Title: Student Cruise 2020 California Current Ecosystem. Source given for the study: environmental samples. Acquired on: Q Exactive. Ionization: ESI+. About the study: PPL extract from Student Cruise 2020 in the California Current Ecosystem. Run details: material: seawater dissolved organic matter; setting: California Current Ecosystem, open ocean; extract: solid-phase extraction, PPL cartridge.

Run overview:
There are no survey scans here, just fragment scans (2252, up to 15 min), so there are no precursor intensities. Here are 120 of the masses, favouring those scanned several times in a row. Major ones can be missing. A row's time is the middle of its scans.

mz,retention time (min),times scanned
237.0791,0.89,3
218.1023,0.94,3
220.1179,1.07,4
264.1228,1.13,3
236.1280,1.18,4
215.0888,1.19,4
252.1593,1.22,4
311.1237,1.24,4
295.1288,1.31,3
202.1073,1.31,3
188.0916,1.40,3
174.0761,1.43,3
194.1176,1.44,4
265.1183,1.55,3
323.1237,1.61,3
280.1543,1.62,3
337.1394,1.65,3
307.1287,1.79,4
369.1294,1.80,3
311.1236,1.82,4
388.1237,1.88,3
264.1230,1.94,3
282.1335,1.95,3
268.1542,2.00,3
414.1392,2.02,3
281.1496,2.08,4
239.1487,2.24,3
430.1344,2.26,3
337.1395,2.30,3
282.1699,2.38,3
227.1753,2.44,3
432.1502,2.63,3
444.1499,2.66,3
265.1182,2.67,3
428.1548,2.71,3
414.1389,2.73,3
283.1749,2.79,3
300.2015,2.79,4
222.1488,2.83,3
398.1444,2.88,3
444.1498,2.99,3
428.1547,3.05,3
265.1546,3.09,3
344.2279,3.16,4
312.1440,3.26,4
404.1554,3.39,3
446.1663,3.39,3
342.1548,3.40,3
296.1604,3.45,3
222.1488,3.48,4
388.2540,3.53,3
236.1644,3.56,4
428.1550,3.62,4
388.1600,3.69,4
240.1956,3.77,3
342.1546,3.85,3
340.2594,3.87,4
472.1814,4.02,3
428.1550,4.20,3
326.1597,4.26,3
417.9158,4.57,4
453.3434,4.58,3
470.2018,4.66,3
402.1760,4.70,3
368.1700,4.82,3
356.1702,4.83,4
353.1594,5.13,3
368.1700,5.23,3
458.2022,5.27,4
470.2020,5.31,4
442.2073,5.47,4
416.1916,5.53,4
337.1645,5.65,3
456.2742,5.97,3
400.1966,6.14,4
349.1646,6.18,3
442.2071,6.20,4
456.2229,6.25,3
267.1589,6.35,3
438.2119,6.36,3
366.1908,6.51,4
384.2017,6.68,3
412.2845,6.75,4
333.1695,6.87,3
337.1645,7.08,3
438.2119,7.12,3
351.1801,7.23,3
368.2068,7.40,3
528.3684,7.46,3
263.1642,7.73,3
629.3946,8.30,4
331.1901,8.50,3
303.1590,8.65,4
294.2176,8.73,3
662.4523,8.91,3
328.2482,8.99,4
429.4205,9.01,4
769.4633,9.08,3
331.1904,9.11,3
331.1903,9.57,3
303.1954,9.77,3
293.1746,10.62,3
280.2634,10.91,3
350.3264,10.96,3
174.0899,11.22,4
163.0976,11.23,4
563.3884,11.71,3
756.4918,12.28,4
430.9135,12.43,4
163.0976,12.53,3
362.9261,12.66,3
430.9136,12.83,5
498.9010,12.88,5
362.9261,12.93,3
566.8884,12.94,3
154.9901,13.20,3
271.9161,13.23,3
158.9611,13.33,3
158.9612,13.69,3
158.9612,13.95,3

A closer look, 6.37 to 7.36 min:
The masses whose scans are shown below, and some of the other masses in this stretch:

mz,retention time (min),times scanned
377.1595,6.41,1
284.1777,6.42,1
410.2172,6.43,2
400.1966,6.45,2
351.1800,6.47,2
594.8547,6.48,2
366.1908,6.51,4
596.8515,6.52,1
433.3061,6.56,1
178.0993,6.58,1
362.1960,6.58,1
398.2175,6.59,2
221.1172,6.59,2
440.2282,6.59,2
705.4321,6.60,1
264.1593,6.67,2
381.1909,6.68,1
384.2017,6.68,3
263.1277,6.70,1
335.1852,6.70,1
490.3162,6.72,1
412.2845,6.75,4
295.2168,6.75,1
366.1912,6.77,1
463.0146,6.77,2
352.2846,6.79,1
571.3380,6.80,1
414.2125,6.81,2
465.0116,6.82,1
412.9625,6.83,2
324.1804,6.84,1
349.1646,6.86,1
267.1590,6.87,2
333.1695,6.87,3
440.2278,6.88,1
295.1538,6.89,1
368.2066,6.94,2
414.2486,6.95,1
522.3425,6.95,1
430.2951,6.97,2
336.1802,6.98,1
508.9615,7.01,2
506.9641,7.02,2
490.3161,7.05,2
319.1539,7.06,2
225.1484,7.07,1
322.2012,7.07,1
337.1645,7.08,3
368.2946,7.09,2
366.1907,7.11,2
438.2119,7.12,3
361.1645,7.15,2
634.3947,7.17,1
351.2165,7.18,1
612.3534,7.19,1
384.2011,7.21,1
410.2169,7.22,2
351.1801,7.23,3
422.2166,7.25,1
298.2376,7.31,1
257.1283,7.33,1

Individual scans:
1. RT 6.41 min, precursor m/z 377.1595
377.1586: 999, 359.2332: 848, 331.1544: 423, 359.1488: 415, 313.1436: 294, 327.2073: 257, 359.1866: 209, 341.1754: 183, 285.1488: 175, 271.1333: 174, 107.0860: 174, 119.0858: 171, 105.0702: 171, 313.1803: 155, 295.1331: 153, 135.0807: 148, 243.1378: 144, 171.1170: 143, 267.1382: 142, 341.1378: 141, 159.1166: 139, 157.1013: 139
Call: Composition C20H25O7+; not identified further. Confidence 1.00.
Peaks: m/z 105.0702 C8H9+; m/z 107.0860 C8H11+; m/z 119.0858 C9H11+; m/z 135.0807 C9H11O+; m/z 157.1013 C12H13+; m/z 159.1166 C12H15+; m/z 171.1170 C13H15+; m/z 243.1378 C16H19O2+; m/z 267.1382 C18H19O2+; m/z 271.1333 C17H19O3+; m/z 285.1488 C18H21O3+ loss of C2H4O4; m/z 295.1331 C19H19O3+; m/z 313.1436 C19H21O4+ loss of CH2O2 + H2O; m/z 331.1544 C19H23O5+ loss of CH2O2; m/z 359.1488 C20H23O6+ loss of H2O; m/z 377.1586 C20H25O7+ precursor

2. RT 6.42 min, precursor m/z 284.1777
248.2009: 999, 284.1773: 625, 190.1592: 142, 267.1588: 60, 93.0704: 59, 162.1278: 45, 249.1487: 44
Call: C16H27ClNO+; most likely C16H26ClNO as [M+H]+. No structure assigned. Confidence 0.83.
Structure candidates for C16H26ClNO [M+H]+, most likely first: 2-[(1-chloro-2-adamantyl)methyl]-3-methylmorpholine, CC1NCCOC1CC1C2CC3CC(C2)CC1(Cl)C3: 0.18; N-[2-(1-adamantyl)ethyl]-4-chlorobutanamide, O=C(CCCCl)NCCC12CC3CC(CC(C3)C1)C2: 0.09; 2-[(3-chloro-1-adamantyl)methyl]-3-methylmorpholine, CC1NCCOC1CC12CC3CC(CC(Cl)(C3)C1)C2: 0.07; CC1C(=O)CCN2C3CCC(Cl)CC3C(C)C(C)C12: 0.04; CC1C(C)C2CC(=O)CC(C)N2C2CCC(Cl)CC12: 0.04; other: 0.58
Peaks: m/z 93.0704 C7H9+; m/z 162.1278 C11H16N+; m/z 190.1592 C13H20N+ loss of C3H7ClO; m/z 248.2009 C16H26NO+ loss of HCl; m/z 284.1773 C16H27ClNO+ precursor

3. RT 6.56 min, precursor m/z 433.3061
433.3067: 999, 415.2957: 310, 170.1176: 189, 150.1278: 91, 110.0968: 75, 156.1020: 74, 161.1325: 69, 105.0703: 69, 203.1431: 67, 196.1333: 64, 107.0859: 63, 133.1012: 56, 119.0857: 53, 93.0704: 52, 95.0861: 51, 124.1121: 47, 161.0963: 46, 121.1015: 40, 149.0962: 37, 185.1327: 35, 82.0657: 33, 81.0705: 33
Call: Composition C25H41N2O4+; not identified further. Confidence 0.99.
Peaks: m/z 81.0705 C6H9+; m/z 82.0657 C5H8N+; m/z 93.0704 C7H9+; m/z 95.0861 C7H11+; m/z 105.0703 C8H9+; m/z 107.0859 C8H11+; m/z 110.0968 C7H12N+; m/z 119.0857 C9H11+; m/z 121.1015 C9H13+; m/z 124.1121 C8H14N+; m/z 133.1012 C10H13+; m/z 149.0962 C10H13O+; m/z 150.1278 C10H16N+; m/z 156.1020 C8H14NO2+; m/z 161.0963 C11H13O+; m/z 161.1325 C12H17+; m/z 170.1176 C9H16NO2+; m/z 185.1327 C14H17+; m/z 196.1333 C11H18NO2+; m/z 203.1431 C14H19O+; m/z 415.2957 C25H39N2O3+ loss of H2O; m/z 433.3067 C25H41N2O4+ precursor

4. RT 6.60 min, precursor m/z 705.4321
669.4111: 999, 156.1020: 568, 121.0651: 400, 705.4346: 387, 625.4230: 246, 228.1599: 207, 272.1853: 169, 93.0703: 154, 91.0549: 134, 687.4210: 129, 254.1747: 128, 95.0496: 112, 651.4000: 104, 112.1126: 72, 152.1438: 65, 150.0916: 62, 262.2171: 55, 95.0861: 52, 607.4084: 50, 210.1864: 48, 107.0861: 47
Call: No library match. Candidate ion formulas, none certain: C38H61N2O10+, score 0.81. If right, neutral C38H60N2O10, [M+H]+. Under C38H61N2O10+: assigned ions: 687.4210 C38H59N2O9+, 669.4111 C38H57N2O8+, 625.4230 C37H57N2O6+, 262.2171 C17H28NO+, 228.1599 C12H22NO3+, 210.1864 C13H24NO+, 156.1020 C8H14NO2+, 152.1438 C10H18N+, 150.0916 C9H12NO+, 121.0651 C8H9O+, 112.1126 C7H14N+, 107.0861 C8H11+, 95.0861 C7H11+, 95.0496 C6H7O+, 93.0703 C7H9+, 91.0549 C7H7+.

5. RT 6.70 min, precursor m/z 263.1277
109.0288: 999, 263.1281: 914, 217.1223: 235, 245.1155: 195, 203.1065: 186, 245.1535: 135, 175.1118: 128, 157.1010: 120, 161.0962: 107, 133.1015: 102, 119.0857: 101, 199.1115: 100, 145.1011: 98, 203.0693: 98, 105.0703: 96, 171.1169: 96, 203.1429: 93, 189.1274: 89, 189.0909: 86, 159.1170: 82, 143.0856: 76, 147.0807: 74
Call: Composition C15H19O4+; not identified further. Confidence 1.00.
Peaks: m/z 105.0703 C8H9+; m/z 109.0288 C6H5O2+; m/z 119.0857 C9H11+; m/z 133.1015 C10H13+; m/z 143.0856 C11H11+; m/z 145.1011 C11H13+; m/z 147.0807 C10H11O+; m/z 157.1010 C12H13+; m/z 159.1170 C12H15+; m/z 161.0962 C11H13O+; m/z 171.1169 C13H15+ loss of C2H4O4; m/z 175.1118 C12H15O+ loss of C3H4O3; m/z 189.0909 C12H13O2+ loss of C3H6O2; m/z 189.1274 C13H17O+ loss of C2H2O3; m/z 199.1115 C14H15O+ loss of CH2O2 + H2O; m/z 203.1065 C13H15O2+ loss of C2H4O2; m/z 217.1223 C14H17O2+ loss of CH2O2; m/z 263.1281 C15H19O4+ precursor

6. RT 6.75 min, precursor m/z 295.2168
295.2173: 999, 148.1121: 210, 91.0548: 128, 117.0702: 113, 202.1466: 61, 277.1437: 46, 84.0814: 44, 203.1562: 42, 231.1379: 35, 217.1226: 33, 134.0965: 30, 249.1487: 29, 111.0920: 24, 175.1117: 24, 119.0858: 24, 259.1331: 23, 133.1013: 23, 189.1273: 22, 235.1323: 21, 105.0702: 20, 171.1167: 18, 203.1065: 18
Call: Composition C20H27N2+; not identified further. Confidence 0.99.
Peaks: m/z 84.0814 C5H10N+; m/z 91.0548 C7H7+; m/z 105.0702 C8H9+; m/z 111.0920 C6H11N2+; m/z 117.0702 C9H9+; m/z 119.0858 C9H11+; m/z 133.1013 C10H13+; m/z 134.0965 C9H12N+; m/z 148.1121 C10H14N+; m/z 171.1167 C13H15+; m/z 202.1466 C13H18N2+•; m/z 295.2173 C20H27N2+ precursor

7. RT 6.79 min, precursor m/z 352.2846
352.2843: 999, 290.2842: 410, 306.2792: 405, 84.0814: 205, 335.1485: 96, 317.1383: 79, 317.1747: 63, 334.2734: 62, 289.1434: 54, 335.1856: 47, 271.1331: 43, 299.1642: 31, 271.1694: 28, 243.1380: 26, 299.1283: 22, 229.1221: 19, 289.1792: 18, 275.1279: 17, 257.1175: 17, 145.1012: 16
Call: Composition C21H38NO3+; not identified further. Confidence 1.00.
Peaks: m/z 84.0814 C5H10N+; m/z 145.1012 C11H13+; m/z 290.2842 C20H36N+ loss of CH2O3; m/z 306.2792 C20H36NO+ loss of CH2O2; m/z 352.2843 C21H38NO3+ precursor

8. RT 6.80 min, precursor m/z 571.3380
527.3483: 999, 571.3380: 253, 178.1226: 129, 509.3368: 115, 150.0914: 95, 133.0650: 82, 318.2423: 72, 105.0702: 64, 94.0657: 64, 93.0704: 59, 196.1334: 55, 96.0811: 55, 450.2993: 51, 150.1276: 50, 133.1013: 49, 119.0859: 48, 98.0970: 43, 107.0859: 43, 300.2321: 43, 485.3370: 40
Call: C32H47N2O7+; most likely C32H46N2O7 as [M+H]+. No structure assigned. Confidence 0.90.
Peaks: m/z 93.0704 C7H9+; m/z 94.0657 C6H8N+; m/z 96.0811 C6H10N+; m/z 98.0970 C6H12N+; m/z 105.0702 C8H9+; m/z 107.0859 C8H11+; m/z 119.0859 C9H11+; m/z 133.0650 C9H9O+; m/z 133.1013 C10H13+; m/z 150.0914 C9H12NO+; m/z 150.1276 C10H16N+; m/z 178.1226 C11H16NO+; m/z 196.1334 C11H18NO2+; m/z 300.2321 C20H30NO+; m/z 485.3370 C29H45N2O4+ loss of C3H2O3; m/z 527.3483 C31H47N2O5+ loss of CO2; m/z 571.3380 C32H47N2O7+ precursor

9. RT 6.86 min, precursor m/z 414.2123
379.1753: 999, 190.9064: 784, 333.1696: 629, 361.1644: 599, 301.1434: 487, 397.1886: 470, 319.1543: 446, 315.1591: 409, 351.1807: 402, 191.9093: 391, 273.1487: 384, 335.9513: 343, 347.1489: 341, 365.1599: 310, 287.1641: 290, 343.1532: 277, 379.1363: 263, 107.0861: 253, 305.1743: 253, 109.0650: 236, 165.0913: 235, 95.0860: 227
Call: C20H32NO8+; most likely C20H28O8 as [M+NH4]+. No structure assigned. Confidence 0.97.
Peaks: m/z 95.0860 C7H11+; m/z 107.0861 C8H11+; m/z 109.0650 C7H9O+; m/z 165.0913 C10H13O2+; m/z 273.1487 C17H21O3+; m/z 287.1641 C18H23O3+; m/z 301.1434 C18H21O4+; m/z 315.1591 C19H23O4+; m/z 319.1543 C18H23O5+; m/z 333.1696 C19H25O5+; m/z 347.1489 C19H23O6+; m/z 351.1807 C19H27O6+ loss of CH5NO2; m/z 361.1644 C20H25O6+ loss of 2 H2O + NH3; m/z 365.1599 C19H25O7+; m/z 379.1753 C20H27O7+ loss of H2O + NH3

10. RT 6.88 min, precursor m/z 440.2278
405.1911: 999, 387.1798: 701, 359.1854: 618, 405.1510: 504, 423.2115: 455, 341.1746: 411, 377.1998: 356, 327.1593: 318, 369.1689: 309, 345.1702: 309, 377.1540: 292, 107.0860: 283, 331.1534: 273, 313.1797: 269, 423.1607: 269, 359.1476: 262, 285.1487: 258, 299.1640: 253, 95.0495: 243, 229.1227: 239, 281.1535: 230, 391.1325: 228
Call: C22H34NO8+; most likely C22H30O8 as [M+NH4]+. No structure assigned. Confidence 0.96.
Peaks: m/z 95.0495 C6H7O+; m/z 107.0860 C8H11+; m/z 229.1227 C15H17O2+; m/z 281.1535 C19H21O2+; m/z 299.1640 C19H23O3+; m/z 313.1797 C20H25O3+; m/z 327.1593 C20H23O4+; m/z 341.1746 C21H25O4+; m/z 345.1702 C20H25O5+; m/z 359.1854 C21H27O5+; m/z 405.1911 C22H29O7+ loss of H2O + NH3

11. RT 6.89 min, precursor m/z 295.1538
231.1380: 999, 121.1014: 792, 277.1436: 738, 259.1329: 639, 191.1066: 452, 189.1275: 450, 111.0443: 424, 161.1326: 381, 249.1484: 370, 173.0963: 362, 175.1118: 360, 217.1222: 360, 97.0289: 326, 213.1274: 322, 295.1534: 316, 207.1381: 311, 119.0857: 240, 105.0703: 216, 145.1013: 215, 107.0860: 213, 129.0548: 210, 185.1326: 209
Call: C16H23O5+; most likely C16H22O5 as [M+H]+. No structure assigned. Confidence 0.96.
Peaks: m/z 97.0289 C5H5O2+; m/z 105.0703 C8H9+; m/z 107.0860 C8H11+; m/z 111.0443 C6H7O2+; m/z 119.0857 C9H11+; m/z 121.1014 C9H13+; m/z 129.0548 C6H9O3+; m/z 145.1013 C11H13+; m/z 161.1326 C12H17+; m/z 173.0963 C12H13O+; m/z 175.1118 C12H15O+; m/z 185.1326 C14H17+; m/z 189.1275 C13H17O+; m/z 191.1066 C12H15O2+; m/z 207.1381 C13H19O2+ loss of C3H4O3; m/z 213.1274 C15H17O+; m/z 217.1222 C14H17O2+ loss of C2H6O3; m/z 231.1380 C15H19O2+ loss of CH2O2 + H2O; m/z 249.1484 C15H21O3+ loss of CH2O2; m/z 259.1329 C16H19O3+ loss of 2 H2O; m/z 277.1436 C16H21O4+ loss of H2O; m/z 295.1534 C16H23O5+ precursor

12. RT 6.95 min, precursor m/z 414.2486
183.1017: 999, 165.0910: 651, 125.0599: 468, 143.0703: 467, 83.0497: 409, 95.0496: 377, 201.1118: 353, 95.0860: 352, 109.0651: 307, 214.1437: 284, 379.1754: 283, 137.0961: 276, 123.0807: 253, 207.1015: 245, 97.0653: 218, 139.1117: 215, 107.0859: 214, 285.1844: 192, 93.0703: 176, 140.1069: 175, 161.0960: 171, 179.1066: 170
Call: C21H36NO7+; most likely C21H35NO7 as [M+H]+. No structure assigned. Confidence 0.90.
Peaks: m/z 83.0497 C5H7O+; m/z 93.0703 C7H9+; m/z 95.0496 C6H7O+; m/z 95.0860 C7H11+; m/z 97.0653 C6H9O+; m/z 107.0859 C8H11+; m/z 109.0651 C7H9O+; m/z 123.0807 C8H11O+; m/z 125.0599 C7H9O2+; m/z 137.0961 C9H13O+; m/z 139.1117 C9H15O+; m/z 140.1069 C8H14NO+; m/z 143.0703 C7H11O3+; m/z 161.0960 C11H13O+; m/z 165.0910 C10H13O2+; m/z 179.1066 C11H15O2+; m/z 183.1017 C10H15O3+; m/z 201.1118 C10H17O4+; m/z 207.1015 C12H15O3+; m/z 214.1437 C11H20NO3+

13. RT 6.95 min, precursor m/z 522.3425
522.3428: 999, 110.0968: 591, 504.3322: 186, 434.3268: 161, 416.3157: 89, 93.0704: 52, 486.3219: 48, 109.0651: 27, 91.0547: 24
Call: Composition C29H48NO7+; not identified further. Confidence 0.99.
Peaks: m/z 91.0547 C7H7+; m/z 93.0704 C7H9+; m/z 109.0651 C7H9O+; m/z 110.0968 C7H12N+; m/z 416.3157 C26H42NO3+; m/z 434.3268 C26H44NO4+ loss of C3H4O3; m/z 486.3219 C29H44NO5+ loss of 2 H2O; m/z 504.3322 C29H46NO6+ loss of H2O; m/z 522.3428 C29H48NO7+ precursor

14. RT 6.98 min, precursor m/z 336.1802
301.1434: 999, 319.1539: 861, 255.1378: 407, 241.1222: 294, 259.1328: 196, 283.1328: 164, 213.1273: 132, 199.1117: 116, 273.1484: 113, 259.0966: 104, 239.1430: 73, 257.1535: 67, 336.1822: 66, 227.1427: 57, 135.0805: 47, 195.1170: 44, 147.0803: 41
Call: C18H26NO5+; most likely C18H22O5 as [M+NH4]+. No structure assigned. Confidence 0.99.
Peaks: m/z 135.0805 C9H11O+; m/z 147.0803 C10H11O+; m/z 195.1170 C15H15+; m/z 199.1117 C14H15O+; m/z 213.1273 C15H17O+; m/z 227.1427 C16H19O+; m/z 239.1430 C17H19O+; m/z 241.1222 C16H17O2+; m/z 255.1378 C17H19O2+; m/z 257.1535 C17H21O2+ loss of CH5NO3; m/z 259.0966 C15H15O4+; m/z 259.1328 C16H19O3+ loss of C2H7NO2; m/z 273.1484 C17H21O3+ loss of CH5NO2; m/z 283.1328 C18H19O3+ loss of 2 H2O + NH3; m/z 301.1434 C18H21O4+ loss of H2O + NH3; m/z 319.1539 C18H23O5+ loss of NH3; m/z 336.1822 C18H26NO5+ precursor

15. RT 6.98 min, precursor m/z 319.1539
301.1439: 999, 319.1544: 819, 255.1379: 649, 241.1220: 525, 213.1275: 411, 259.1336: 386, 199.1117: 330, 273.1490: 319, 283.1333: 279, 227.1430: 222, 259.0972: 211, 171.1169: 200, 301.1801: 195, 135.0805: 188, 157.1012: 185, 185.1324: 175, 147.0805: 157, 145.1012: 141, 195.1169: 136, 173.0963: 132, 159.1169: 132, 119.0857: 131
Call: Comes out with scan 14, and together they fit one molecule, C18H22O5, as [M+NH4]+ there and [M+H]+ here. The ion is then C18H23O5+.
Peaks: m/z 119.0857 C9H11+; m/z 135.0805 C9H11O+; m/z 145.1012 C11H13+; m/z 147.0805 C10H11O+; m/z 157.1012 C12H13+; m/z 159.1169 C12H15+; m/z 171.1169 C13H15+; m/z 173.0963 C12H13O+; m/z 185.1324 C14H17+; m/z 195.1169 C15H15+; m/z 199.1117 C14H15O+; m/z 213.1275 C15H17O+; m/z 227.1430 C16H19O+ loss of C2H4O4; m/z 241.1220 C16H17O2+ loss of C2H6O3; m/z 255.1379 C17H19O2+ loss of CH2O2 + H2O; m/z 259.0972 C15H15O4+ loss of C3H8O; m/z 259.1336 C16H19O3+ loss of C2H4O2; m/z 273.1490 C17H21O3+ loss of CH2O2; m/z 283.1333 C18H19O3+ loss of 2 H2O; m/z 301.1439 C18H21O4+ loss of H2O; m/z 319.1544 C18H23O5+ precursor

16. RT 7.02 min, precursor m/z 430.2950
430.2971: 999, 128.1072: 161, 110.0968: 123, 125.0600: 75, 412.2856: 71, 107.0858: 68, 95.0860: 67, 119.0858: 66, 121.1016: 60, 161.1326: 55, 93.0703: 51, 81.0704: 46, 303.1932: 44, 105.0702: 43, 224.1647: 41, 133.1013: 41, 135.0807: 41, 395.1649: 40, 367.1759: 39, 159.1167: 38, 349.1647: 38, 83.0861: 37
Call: Composition C26H40NO4+; not identified further. Confidence 0.98.
Peaks: m/z 81.0704 C6H9+; m/z 83.0861 C6H11+; m/z 93.0703 C7H9+; m/z 95.0860 C7H11+; m/z 105.0702 C8H9+; m/z 107.0858 C8H11+; m/z 110.0968 C7H12N+; m/z 119.0858 C9H11+; m/z 121.1016 C9H13+; m/z 125.0600 C7H9O2+; m/z 128.1072 C7H14NO+; m/z 133.1013 C10H13+; m/z 135.0807 C9H11O+; m/z 159.1167 C12H15+; m/z 161.1326 C12H17+; m/z 224.1647 C13H22NO2+; m/z 412.2856 C26H38NO3+ loss of H2O; m/z 430.2971 C26H40NO4+ precursor

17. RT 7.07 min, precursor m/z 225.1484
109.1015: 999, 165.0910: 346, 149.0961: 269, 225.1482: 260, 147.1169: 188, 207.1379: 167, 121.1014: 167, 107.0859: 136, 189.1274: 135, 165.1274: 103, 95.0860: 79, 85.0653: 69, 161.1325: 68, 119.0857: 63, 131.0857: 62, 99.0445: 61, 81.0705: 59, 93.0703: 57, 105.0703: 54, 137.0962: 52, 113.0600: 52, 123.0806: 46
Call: Level 3: related to the [M+H]+ ion of 7-methylidene-10-oxo-4-propan-2-ylundec-5-enoic acid, C=C(C=CC(CCC(=O)O)C(C)C)CCC(C)=O, with -C2H4 (-28.0313 Da). Ion C13H21O3+, neutral C13H20O3. Treat the relationship as a lead only.
Peaks: m/z 81.0705 C6H9+; m/z 85.0653 C5H9O+; m/z 93.0703 C7H9+; m/z 95.0860 C7H11+; m/z 99.0445 C5H7O2+; m/z 105.0703 C8H9+; m/z 107.0859 C8H11+; m/z 109.1015 C8H13+; m/z 113.0600 C6H9O2+; m/z 119.0857 C9H11+; m/z 121.1014 C9H13+; m/z 123.0806 C8H11O+; m/z 131.0857 C10H11+; m/z 137.0962 C9H13O+ loss of C4H8O2; m/z 147.1169 C11H15+ loss of C2H6O3; m/z 149.0961 C10H13O+ loss of C3H8O2; m/z 161.1325 C12H17+ loss of CH2O2 + H2O; m/z 165.0910 C10H13O2+ loss of C3H8O; m/z 165.1274 C11H17O+ loss of C2H4O2; m/z 189.1274 C13H17O+ loss of 2 H2O; m/z 207.1379 C13H19O2+ loss of H2O; m/z 225.1482 C13H21O3+ precursor

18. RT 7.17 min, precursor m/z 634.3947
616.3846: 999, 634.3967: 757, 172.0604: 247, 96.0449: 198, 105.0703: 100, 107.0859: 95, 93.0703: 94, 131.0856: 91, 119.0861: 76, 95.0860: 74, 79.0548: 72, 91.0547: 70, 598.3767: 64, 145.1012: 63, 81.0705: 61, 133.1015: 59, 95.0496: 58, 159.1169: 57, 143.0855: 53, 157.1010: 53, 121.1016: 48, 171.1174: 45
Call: Composition C35H56NO9+; not identified further. Confidence 1.00.
Peaks: m/z 79.0548 C6H7+; m/z 81.0705 C6H9+; m/z 91.0547 C7H7+; m/z 93.0703 C7H9+; m/z 95.0496 C6H7O+; m/z 95.0860 C7H11+; m/z 96.0449 C5H6NO+; m/z 105.0703 C8H9+; m/z 107.0859 C8H11+; m/z 119.0861 C9H11+; m/z 121.1016 C9H13+; m/z 131.0856 C10H11+; m/z 133.1015 C10H13+; m/z 143.0855 C11H11+; m/z 145.1012 C11H13+; m/z 157.1010 C12H13+; m/z 159.1169 C12H15+; m/z 171.1174 C13H15+; m/z 172.0604 C7H10NO4+; m/z 598.3767 C35H52NO7+ loss of 2 H2O; m/z 616.3846 C35H54NO8+ loss of H2O; m/z 634.3967 C35H56NO9+ precursor

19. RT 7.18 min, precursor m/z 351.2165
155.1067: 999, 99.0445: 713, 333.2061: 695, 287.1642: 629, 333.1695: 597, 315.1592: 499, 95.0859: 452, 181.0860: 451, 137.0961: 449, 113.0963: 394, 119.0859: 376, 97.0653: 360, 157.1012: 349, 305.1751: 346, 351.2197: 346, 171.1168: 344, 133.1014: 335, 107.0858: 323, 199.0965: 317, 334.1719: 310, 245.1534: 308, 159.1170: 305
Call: Composition C20H31O5+; not identified further. Confidence 1.00.
Peaks: m/z 95.0859 C7H11+; m/z 97.0653 C6H9O+; m/z 99.0445 C5H7O2+; m/z 107.0858 C8H11+; m/z 113.0963 C7H13O+; m/z 119.0859 C9H11+; m/z 133.1014 C10H13+; m/z 137.0961 C9H13O+; m/z 155.1067 C9H15O2+; m/z 157.1012 C12H13+; m/z 159.1170 C12H15+; m/z 171.1168 C13H15+; m/z 181.0860 C10H13O3+; m/z 199.0965 C10H15O4+; m/z 245.1534 C16H21O2+; m/z 287.1642 C18H23O3+; m/z 305.1751 C18H25O4+ loss of C2H6O; m/z 333.2061 C20H29O4+ loss of H2O; m/z 351.2197 C20H31O5+ precursor

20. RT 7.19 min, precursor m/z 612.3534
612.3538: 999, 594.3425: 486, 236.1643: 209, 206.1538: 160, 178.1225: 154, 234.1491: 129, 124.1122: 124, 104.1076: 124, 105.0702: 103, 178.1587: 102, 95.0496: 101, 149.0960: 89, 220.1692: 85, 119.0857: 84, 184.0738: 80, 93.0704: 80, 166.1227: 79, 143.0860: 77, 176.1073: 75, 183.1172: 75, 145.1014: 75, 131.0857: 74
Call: Formula only (level 4): ion C35H50NO8+; adduct uncertain.
Peaks: m/z 93.0704 C7H9+; m/z 95.0496 C6H7O+; m/z 104.1076 C5H14NO+; m/z 105.0702 C8H9+; m/z 119.0857 C9H11+; m/z 124.1122 C8H14N+; m/z 131.0857 C10H11+; m/z 143.0860 C11H11+; m/z 145.1014 C11H13+; m/z 149.0960 C10H13O+; m/z 166.1227 C10H16NO+; m/z 176.1073 C11H14NO+; m/z 178.1225 C11H16NO+; m/z 178.1587 C12H20N+; m/z 183.1172 C14H15+; m/z 206.1538 C13H20NO+; m/z 220.1692 C14H22NO+; m/z 234.1491 C14H20NO2+; m/z 236.1643 C14H22NO2+; m/z 594.3425 C35H48NO7+ loss of H2O; m/z 612.3538 C35H50NO8+ precursor

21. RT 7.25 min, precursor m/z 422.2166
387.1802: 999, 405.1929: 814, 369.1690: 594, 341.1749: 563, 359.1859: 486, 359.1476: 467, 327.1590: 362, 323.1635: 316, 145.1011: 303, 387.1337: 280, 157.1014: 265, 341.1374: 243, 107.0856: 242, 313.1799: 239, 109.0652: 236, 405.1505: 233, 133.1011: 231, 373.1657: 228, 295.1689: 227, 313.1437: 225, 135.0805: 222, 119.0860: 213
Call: C22H32NO7+; most likely C22H28O7 as [M+NH4]+. No structure assigned. Confidence 0.95.
Peaks: m/z 107.0856 C8H11+; m/z 109.0652 C7H9O+; m/z 119.0860 C9H11+; m/z 133.1011 C10H13+; m/z 135.0805 C9H11O+; m/z 145.1011 C11H13+; m/z 157.1014 C12H13+; m/z 313.1437 C19H21O4+; m/z 313.1799 C20H25O3+; m/z 327.1590 C20H23O4+; m/z 341.1749 C21H25O4+; m/z 359.1859 C21H27O5+ loss of CH5NO2; m/z 373.1657 C21H25O6+; m/z 387.1802 C22H27O6+ loss of H2O + NH3; m/z 405.1929 C22H29O7+ loss of NH3

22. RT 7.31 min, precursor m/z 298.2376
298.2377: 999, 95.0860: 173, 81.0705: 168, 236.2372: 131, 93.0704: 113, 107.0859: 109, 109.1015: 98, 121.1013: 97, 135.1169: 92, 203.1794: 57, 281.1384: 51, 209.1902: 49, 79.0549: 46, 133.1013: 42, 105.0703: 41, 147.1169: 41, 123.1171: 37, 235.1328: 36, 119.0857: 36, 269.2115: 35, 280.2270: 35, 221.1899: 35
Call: Composition C17H32NO3+; not identified further. Confidence 1.00.
Peaks: m/z 79.0549 C6H7+; m/z 81.0705 C6H9+; m/z 93.0704 C7H9+; m/z 95.0860 C7H11+; m/z 105.0703 C8H9+; m/z 107.0859 C8H11+; m/z 109.1015 C8H13+; m/z 119.0857 C9H11+; m/z 121.1013 C9H13+; m/z 123.1171 C9H15+; m/z 133.1013 C10H13+; m/z 135.1169 C10H15+; m/z 147.1169 C11H15+; m/z 203.1794 C15H23+; m/z 209.1902 C14H25O+ loss of C3H7NO2; m/z 221.1899 C15H25O+ loss of C2H7NO2; m/z 236.2372 C16H30N+ loss of CH2O3; m/z 269.2115 C16H29O3+ loss of CH3N; m/z 280.2270 C17H30NO2+ loss of H2O; m/z 298.2377 C17H32NO3+ precursor

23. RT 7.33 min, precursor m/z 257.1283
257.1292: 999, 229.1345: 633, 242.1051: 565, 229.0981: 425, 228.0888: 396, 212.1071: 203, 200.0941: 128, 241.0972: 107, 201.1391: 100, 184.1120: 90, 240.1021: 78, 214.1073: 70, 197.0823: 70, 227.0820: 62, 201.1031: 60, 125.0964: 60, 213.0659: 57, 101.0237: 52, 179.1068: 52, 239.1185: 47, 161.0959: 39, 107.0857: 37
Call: Composition C15H17N2O2+; not identified further. Confidence 1.00.
Peaks: m/z 107.0857 C8H11+; m/z 125.0964 C8H13O+; m/z 161.0959 C11H13O+ loss of C4H4N2O; m/z 179.1068 C11H15O2+ loss of C4H2N2; m/z 184.1120 C13H14N+ loss of C2H3NO2; m/z 200.0941 C12H12N2O+•; m/z 201.1031 C12H13N2O+ loss of C3H4O; m/z 201.1391 C13H17N2+ loss of C2O2; m/z 212.1071 C14H14NO+ loss of CH3NO; m/z 213.0659 C12H9N2O2+ loss of C3H8; m/z 227.0820 C13H11N2O2+ loss of C2H6; m/z 229.0981 C13H13N2O2+ loss of C2H4; m/z 229.1345 C14H17N2O+ loss of CO; m/z 239.1185 C15H15N2O+ loss of H2O; m/z 240.1021 C15H14NO2+ loss of NH3; m/z 241.0972 C14H13N2O2+ loss of CH4; m/z 242.1051 C14H14N2O2+•; m/z 257.1292 C15H17N2O2+ precursor

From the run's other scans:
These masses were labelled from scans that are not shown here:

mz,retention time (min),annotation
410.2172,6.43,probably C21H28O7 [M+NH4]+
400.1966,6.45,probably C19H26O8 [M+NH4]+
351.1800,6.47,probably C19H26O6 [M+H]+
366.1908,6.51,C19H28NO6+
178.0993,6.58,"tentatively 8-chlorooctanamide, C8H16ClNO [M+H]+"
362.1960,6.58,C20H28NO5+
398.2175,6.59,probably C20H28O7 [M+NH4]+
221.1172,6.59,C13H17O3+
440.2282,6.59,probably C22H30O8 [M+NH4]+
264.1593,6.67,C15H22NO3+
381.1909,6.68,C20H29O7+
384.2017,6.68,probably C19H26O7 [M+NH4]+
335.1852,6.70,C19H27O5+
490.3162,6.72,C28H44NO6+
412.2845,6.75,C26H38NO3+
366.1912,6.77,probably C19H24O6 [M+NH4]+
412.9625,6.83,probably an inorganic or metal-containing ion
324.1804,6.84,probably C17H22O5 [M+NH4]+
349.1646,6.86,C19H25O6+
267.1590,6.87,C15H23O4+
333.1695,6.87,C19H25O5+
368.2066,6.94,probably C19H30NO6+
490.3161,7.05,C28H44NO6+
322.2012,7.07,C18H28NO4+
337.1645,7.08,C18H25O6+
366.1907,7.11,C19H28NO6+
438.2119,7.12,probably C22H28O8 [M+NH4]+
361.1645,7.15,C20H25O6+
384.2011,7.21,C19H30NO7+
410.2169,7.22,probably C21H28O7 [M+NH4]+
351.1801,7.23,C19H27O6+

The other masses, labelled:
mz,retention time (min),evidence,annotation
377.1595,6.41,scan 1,C20H25O7+
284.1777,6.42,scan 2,probably C16H26ClNO [M+H]+
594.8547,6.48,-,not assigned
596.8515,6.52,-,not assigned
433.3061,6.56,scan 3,C25H41N2O4+
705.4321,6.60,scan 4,not assigned
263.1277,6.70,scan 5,C15H19O4+
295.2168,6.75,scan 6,C20H27N2+
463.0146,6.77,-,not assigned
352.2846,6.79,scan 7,C21H38NO3+
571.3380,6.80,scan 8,probably C32H46N2O7 [M+H]+
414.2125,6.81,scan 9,probably C20H28O8 [M+NH4]+
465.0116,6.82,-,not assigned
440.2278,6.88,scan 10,probably C22H30O8 [M+NH4]+
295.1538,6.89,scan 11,probably C16H22O5 [M+H]+
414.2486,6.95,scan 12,probably C21H35NO7 [M+H]+
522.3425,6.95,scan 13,C29H48NO7+
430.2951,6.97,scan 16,C26H40NO4+
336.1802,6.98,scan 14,probably C18H22O5 [M+NH4]+
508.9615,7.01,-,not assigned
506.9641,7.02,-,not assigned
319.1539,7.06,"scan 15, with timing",probably [M+H]+ of the molecule that gives 336.1802 (C18H22O5)
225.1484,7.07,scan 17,probably C13H20O3 [M+H]+
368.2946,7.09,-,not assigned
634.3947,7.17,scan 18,C35H56NO9+
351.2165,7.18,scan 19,C20H31O5+
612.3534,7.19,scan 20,C35H50NO8+
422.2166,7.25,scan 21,probably C22H28O7 [M+NH4]+
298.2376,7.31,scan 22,C17H32NO3+
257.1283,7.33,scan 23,C15H17N2O2+

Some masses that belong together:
- At 6.98 min, 2 masses probably come from one molecule, C18H22O5: 336.1802 [M+NH4]+ and 319.1539 [M+H]+.